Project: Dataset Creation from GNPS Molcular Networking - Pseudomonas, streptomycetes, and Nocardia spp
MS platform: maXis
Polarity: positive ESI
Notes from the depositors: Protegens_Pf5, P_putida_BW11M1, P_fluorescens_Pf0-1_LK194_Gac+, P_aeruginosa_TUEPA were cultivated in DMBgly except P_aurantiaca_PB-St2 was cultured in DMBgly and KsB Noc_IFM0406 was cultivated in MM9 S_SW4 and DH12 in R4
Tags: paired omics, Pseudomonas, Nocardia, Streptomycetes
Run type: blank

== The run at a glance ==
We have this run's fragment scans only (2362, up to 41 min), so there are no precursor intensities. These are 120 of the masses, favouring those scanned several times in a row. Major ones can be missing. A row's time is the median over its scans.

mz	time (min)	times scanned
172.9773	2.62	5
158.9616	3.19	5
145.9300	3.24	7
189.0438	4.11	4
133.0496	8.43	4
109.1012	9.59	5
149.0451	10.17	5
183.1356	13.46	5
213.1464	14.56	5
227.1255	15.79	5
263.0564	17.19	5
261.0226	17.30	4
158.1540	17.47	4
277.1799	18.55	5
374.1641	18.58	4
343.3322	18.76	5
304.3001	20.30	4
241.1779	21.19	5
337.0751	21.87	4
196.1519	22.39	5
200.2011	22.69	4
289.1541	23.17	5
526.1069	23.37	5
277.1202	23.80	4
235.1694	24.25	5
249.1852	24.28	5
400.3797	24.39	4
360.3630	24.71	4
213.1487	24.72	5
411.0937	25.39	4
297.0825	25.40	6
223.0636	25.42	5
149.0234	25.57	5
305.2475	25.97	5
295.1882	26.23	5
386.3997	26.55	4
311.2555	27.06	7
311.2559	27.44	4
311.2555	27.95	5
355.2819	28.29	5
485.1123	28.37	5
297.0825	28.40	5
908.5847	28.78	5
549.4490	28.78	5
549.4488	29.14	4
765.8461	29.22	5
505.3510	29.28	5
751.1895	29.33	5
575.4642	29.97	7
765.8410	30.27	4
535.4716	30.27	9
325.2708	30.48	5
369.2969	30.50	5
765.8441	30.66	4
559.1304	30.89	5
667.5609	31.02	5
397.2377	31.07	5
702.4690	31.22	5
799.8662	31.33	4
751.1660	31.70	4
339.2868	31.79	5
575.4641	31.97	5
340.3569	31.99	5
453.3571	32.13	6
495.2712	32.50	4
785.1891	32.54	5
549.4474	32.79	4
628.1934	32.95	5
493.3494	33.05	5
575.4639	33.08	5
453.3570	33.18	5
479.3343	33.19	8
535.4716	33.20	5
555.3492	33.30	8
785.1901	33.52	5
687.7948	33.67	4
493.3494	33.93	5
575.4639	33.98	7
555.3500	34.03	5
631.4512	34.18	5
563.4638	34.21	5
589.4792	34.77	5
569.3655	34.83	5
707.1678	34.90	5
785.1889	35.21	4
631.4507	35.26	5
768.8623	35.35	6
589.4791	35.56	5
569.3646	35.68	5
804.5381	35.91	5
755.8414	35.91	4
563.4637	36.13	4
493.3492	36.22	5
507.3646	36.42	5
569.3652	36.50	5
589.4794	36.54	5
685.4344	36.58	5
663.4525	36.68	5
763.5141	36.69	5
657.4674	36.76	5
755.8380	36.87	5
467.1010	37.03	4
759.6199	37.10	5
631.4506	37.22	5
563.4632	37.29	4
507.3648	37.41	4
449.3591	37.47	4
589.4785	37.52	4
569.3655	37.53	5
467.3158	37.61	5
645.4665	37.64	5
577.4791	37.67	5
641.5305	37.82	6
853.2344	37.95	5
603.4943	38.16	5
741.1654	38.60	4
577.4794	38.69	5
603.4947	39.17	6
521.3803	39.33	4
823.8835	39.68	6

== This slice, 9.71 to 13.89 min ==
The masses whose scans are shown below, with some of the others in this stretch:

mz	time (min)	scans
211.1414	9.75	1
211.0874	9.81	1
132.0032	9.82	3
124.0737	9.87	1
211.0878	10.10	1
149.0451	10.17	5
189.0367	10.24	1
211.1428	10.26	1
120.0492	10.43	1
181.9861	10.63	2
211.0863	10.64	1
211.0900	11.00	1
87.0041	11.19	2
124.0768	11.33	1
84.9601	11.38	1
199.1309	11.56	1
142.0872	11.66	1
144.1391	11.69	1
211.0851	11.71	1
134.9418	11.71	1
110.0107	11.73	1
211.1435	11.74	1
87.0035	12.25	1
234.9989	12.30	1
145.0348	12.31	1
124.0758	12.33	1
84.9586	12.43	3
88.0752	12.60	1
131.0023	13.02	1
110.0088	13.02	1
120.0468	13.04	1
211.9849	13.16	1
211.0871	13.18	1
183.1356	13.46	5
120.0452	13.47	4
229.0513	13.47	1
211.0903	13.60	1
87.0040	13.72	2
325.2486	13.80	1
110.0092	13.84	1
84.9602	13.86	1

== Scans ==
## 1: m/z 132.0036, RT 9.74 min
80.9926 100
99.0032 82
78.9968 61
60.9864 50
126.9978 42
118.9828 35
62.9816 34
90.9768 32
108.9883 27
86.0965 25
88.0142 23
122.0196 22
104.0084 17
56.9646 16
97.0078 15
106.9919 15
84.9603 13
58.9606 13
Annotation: Likely metal adduct ion. Confidence 0.74.

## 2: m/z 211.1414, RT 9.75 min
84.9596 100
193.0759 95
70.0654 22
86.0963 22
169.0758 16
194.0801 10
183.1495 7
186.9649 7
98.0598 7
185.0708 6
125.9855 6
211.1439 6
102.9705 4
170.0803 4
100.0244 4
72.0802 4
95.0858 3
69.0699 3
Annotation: Ion C11H19N2O2+, likely [M+H]+ of C11H18N2O2; structure open.

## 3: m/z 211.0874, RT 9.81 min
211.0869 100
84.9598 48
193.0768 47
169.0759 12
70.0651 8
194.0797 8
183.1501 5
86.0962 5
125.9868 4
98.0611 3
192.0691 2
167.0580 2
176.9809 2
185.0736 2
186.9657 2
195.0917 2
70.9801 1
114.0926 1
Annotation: Ion C13H11N2O+, likely [M+H]+ of C13H10N2O; structure open.

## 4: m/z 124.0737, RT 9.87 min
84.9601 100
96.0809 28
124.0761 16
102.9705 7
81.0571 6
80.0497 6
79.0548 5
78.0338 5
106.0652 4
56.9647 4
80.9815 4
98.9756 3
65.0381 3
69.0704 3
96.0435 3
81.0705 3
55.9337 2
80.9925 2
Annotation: Ion formula C7H10NO+; adduct and structure open. Much of the strong signal is not assigned to this ion.

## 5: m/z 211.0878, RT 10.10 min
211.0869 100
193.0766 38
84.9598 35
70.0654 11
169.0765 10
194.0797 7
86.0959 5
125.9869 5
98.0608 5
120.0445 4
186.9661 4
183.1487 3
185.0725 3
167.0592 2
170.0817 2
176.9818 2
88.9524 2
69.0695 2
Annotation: Reads as calcium adduct ion (CaC7H18NO2Na+). Confidence 0.53.

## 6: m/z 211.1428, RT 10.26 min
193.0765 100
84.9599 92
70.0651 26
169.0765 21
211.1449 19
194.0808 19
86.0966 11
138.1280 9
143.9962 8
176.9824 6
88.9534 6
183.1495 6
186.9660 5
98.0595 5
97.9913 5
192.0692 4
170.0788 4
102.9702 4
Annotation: Ion C11H19N2O2+, likely [M+H]+ of C11H18N2O2; structure open.

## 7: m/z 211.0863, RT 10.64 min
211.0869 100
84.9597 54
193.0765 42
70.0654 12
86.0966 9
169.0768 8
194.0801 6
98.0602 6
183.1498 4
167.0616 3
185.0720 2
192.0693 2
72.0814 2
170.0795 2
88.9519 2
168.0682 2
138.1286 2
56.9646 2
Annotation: Ion C13H11N2O+, likely [M+H]+ of C13H10N2O; structure open.

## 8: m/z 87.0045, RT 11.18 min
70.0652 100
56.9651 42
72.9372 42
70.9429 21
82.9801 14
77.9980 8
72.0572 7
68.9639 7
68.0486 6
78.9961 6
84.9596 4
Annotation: Likely inorganic or metal-containing ion. A better scan would help confirm this. Confidence 0.78.

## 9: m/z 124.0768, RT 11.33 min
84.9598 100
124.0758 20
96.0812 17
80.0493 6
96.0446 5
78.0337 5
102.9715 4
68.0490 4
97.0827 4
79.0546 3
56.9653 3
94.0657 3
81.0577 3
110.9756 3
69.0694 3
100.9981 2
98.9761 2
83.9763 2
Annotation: Ion formula C7H10NO+; adduct and structure open. Much of the strong signal is not assigned to this ion.

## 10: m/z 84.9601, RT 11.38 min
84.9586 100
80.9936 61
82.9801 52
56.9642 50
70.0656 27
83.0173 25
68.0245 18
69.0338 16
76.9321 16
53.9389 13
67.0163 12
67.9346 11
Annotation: Likely inorganic or metal-containing ion. Confidence 0.80.

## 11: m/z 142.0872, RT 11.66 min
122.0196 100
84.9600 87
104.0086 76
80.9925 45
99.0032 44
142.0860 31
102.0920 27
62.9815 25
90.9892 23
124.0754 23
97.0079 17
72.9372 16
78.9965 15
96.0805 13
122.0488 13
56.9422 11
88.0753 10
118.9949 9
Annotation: Tentative composition C7H12NO2+. Much of the strong signal is not assigned to this ion.

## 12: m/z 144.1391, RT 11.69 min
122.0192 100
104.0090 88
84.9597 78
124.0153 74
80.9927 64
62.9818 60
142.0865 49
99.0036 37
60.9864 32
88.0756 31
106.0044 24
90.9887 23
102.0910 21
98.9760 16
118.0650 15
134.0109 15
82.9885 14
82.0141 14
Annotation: Ion C8H18NO+, likely [M+H]+ of C8H17NO; structure open. Much of the strong signal is not assigned to this ion.

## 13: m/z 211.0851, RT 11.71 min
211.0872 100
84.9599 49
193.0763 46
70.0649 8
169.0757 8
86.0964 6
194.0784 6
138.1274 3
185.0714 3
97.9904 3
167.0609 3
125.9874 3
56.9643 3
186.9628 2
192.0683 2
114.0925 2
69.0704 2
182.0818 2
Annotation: Reads as calcium adduct ion (CaC7H18NO2Na+). Confidence 0.53.

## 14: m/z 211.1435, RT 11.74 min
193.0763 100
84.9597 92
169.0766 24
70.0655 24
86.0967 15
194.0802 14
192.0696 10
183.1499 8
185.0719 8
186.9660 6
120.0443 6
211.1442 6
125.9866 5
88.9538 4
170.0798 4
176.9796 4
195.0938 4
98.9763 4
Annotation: Ion C11H19N2O2+, likely [M+H]+ of C11H18N2O2; structure open. Much of the strong signal is not assigned to this ion.

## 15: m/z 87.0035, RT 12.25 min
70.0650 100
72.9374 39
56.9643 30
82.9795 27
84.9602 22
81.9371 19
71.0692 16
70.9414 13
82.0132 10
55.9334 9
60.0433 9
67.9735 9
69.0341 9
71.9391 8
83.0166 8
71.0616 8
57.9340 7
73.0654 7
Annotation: Likely inorganic or metal-containing ion. Confidence 0.80.

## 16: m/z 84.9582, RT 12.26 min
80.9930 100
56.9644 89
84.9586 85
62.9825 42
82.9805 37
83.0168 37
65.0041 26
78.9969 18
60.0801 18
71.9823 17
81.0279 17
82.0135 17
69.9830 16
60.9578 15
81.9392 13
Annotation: Likely inorganic or metal-containing ion. A better scan would help confirm this. Confidence 0.70.

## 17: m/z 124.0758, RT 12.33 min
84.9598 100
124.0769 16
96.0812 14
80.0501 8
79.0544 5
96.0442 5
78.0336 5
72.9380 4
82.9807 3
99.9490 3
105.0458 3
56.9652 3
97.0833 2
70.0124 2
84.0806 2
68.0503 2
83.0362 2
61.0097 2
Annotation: Ion formula C7H10NO+; adduct and structure open. Much of the strong signal is not assigned to this ion.

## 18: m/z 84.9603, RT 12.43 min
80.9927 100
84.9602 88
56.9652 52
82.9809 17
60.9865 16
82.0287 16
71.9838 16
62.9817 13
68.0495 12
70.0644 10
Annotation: Likely inorganic or metal-containing ion. Confidence 0.80.

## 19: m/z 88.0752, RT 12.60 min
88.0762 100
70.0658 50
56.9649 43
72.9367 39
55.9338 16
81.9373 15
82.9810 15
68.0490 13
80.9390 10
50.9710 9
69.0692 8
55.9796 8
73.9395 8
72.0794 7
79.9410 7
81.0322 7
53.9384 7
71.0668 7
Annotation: Ion C4H10NO+, likely [M+H]+ of C4H9NO; structure open.

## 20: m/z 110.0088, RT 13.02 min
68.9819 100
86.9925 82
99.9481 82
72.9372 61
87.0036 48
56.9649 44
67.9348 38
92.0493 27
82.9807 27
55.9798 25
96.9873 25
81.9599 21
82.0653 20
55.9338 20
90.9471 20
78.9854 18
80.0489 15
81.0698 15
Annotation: Likely inorganic or metal-containing ion. A better scan would help confirm this. Confidence 0.76.

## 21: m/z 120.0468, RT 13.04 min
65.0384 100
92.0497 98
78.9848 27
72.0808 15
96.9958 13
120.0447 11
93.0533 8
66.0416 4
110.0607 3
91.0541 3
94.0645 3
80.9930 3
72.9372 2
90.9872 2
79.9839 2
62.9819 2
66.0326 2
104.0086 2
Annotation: Ion C7H6NO+, likely [M+H]+ of C7H5NO; structure open. Confidence 0.87.
Annotated peaks: 65.0384: C5H5+ loss of C2HNO; 92.0497: C6H6N+ loss of CO; 120.0447: precursor
Chance of each structure for C7H5NO [M+H]+: Benzoxazole, c1ccc2ocnc2c1 0.12; Anthranil, c1ccc2nocc2c1 0.09; 2-Hydroxybenzonitrile, N#Cc1ccccc1O 0.04; none of these 0.75

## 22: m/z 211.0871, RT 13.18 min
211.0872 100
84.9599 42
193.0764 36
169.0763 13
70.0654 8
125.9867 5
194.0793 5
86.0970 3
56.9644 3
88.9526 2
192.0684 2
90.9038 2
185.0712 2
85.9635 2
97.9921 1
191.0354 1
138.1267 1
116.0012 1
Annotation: Reads as calcium adduct ion (CaC7H18NO2Na+). Confidence 0.53.

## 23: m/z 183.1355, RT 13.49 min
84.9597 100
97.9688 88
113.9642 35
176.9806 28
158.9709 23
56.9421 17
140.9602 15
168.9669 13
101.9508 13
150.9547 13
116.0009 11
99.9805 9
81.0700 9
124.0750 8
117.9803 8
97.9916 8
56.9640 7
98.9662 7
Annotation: Likely inorganic or metal-containing ion. Confidence 0.80.

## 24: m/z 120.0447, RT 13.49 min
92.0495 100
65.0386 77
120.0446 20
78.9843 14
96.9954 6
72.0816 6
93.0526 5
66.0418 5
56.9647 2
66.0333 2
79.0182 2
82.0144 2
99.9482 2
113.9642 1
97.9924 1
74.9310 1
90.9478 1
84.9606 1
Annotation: Tentative composition C7H6NO+. A better scan would help confirm this. Confidence 0.85.
Annotated peaks: 65.0386: C5H5+ loss of C2HNO; 92.0495: C6H6N+ loss of CO; 120.0446: precursor
Chance of each structure for C7H7NO2 [M+H-H2O]+: 2-Aminobenzoic acid, Nc1ccccc1C(=O)O 0.39; 2-Pyridylacetic acid, O=C(O)Cc1ccccn1 0.03; none of these 0.58

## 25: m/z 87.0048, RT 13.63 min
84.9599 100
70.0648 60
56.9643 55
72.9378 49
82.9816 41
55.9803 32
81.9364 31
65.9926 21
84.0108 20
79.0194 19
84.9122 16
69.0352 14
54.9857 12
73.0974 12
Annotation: Likely inorganic or metal-containing ion. Confidence 0.80.

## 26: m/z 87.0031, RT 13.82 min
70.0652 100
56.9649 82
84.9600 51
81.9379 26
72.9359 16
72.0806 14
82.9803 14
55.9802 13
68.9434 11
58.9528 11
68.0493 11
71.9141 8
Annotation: Likely inorganic or metal-containing ion. Confidence 0.80.

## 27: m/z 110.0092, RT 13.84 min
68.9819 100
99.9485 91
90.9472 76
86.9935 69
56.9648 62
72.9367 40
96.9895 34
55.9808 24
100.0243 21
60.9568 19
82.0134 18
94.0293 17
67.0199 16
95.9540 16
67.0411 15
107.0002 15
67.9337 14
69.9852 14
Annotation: Likely inorganic or metal-containing ion. A better scan would help confirm this. Confidence 0.78.

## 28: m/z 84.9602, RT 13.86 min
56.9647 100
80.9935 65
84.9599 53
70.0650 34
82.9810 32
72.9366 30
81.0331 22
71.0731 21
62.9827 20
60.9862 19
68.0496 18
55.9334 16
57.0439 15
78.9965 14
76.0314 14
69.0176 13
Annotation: Likely inorganic or metal-containing ion. Confidence 0.80.

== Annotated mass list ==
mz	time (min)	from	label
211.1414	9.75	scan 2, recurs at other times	probably C11H18N2O2 [M+H]+ (perhaps background, or a peak's tail)
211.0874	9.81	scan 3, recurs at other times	probably C13H10N2O [M+H]+ (perhaps background, or a peak's tail)
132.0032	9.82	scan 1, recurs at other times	probably a metal adduct ion (perhaps background, or a peak's tail)
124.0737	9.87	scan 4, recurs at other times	probably C7H10NO+ (the spectrum may be mixed) (perhaps background, or a peak's tail)
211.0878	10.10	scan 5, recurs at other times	probably a calcium adduct ion (perhaps background, or a peak's tail)
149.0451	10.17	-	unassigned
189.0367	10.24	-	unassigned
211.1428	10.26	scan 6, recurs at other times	probably C11H18N2O2 [M+H]+ (perhaps background, or a peak's tail)
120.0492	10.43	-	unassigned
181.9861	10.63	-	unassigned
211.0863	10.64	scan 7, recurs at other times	probably C13H10N2O [M+H]+ (perhaps background, or a peak's tail)
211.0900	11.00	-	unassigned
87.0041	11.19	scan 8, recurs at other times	probably an inorganic or metal-containing ion (perhaps background, or a peak's tail)
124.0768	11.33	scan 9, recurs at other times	probably C7H10NO+ (the spectrum may be mixed) (perhaps background, or a peak's tail)
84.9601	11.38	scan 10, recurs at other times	probably an inorganic or metal-containing ion (perhaps background, or a peak's tail)
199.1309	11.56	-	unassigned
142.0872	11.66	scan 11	tentatively C7H12NO2+ (the spectrum may be mixed)
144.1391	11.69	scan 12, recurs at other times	probably C8H17NO [M+H]+ (the spectrum may be mixed) (perhaps background, or a peak's tail)
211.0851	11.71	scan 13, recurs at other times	probably a calcium adduct ion (perhaps background, or a peak's tail)
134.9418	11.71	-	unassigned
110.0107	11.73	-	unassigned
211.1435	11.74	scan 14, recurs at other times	probably C11H18N2O2 [M+H]+ (the spectrum may be mixed) (perhaps background, or a peak's tail)
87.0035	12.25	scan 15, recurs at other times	probably an inorganic or metal-containing ion (perhaps background, or a peak's tail)
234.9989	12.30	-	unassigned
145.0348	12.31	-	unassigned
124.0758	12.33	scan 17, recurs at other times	probably C7H10NO+ (the spectrum may be mixed) (perhaps background, or a peak's tail)
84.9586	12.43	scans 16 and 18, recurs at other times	probably an inorganic or metal-containing ion (perhaps background, or a peak's tail)
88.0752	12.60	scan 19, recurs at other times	probably C4H9NO [M+H]+ (perhaps background, or a peak's tail)
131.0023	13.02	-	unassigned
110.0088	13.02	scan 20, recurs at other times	probably an inorganic or metal-containing ion (perhaps background, or a peak's tail)
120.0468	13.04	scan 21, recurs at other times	probably C7H5NO [M+H]+ (perhaps background, or a peak's tail)
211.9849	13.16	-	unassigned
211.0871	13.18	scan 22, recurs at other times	probably a calcium adduct ion (perhaps background, or a peak's tail)
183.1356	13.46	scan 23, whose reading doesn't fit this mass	unassigned
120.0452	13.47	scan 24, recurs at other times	tentatively C7H6NO+ (perhaps background, or a peak's tail)
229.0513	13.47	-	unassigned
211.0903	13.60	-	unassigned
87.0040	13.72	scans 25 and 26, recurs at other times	probably an inorganic or metal-containing ion (perhaps background, or a peak's tail)
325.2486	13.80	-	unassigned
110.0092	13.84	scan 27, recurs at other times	probably an inorganic or metal-containing ion (perhaps background, or a peak's tail)
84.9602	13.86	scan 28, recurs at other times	probably an inorganic or metal-containing ion (perhaps background, or a peak's tail)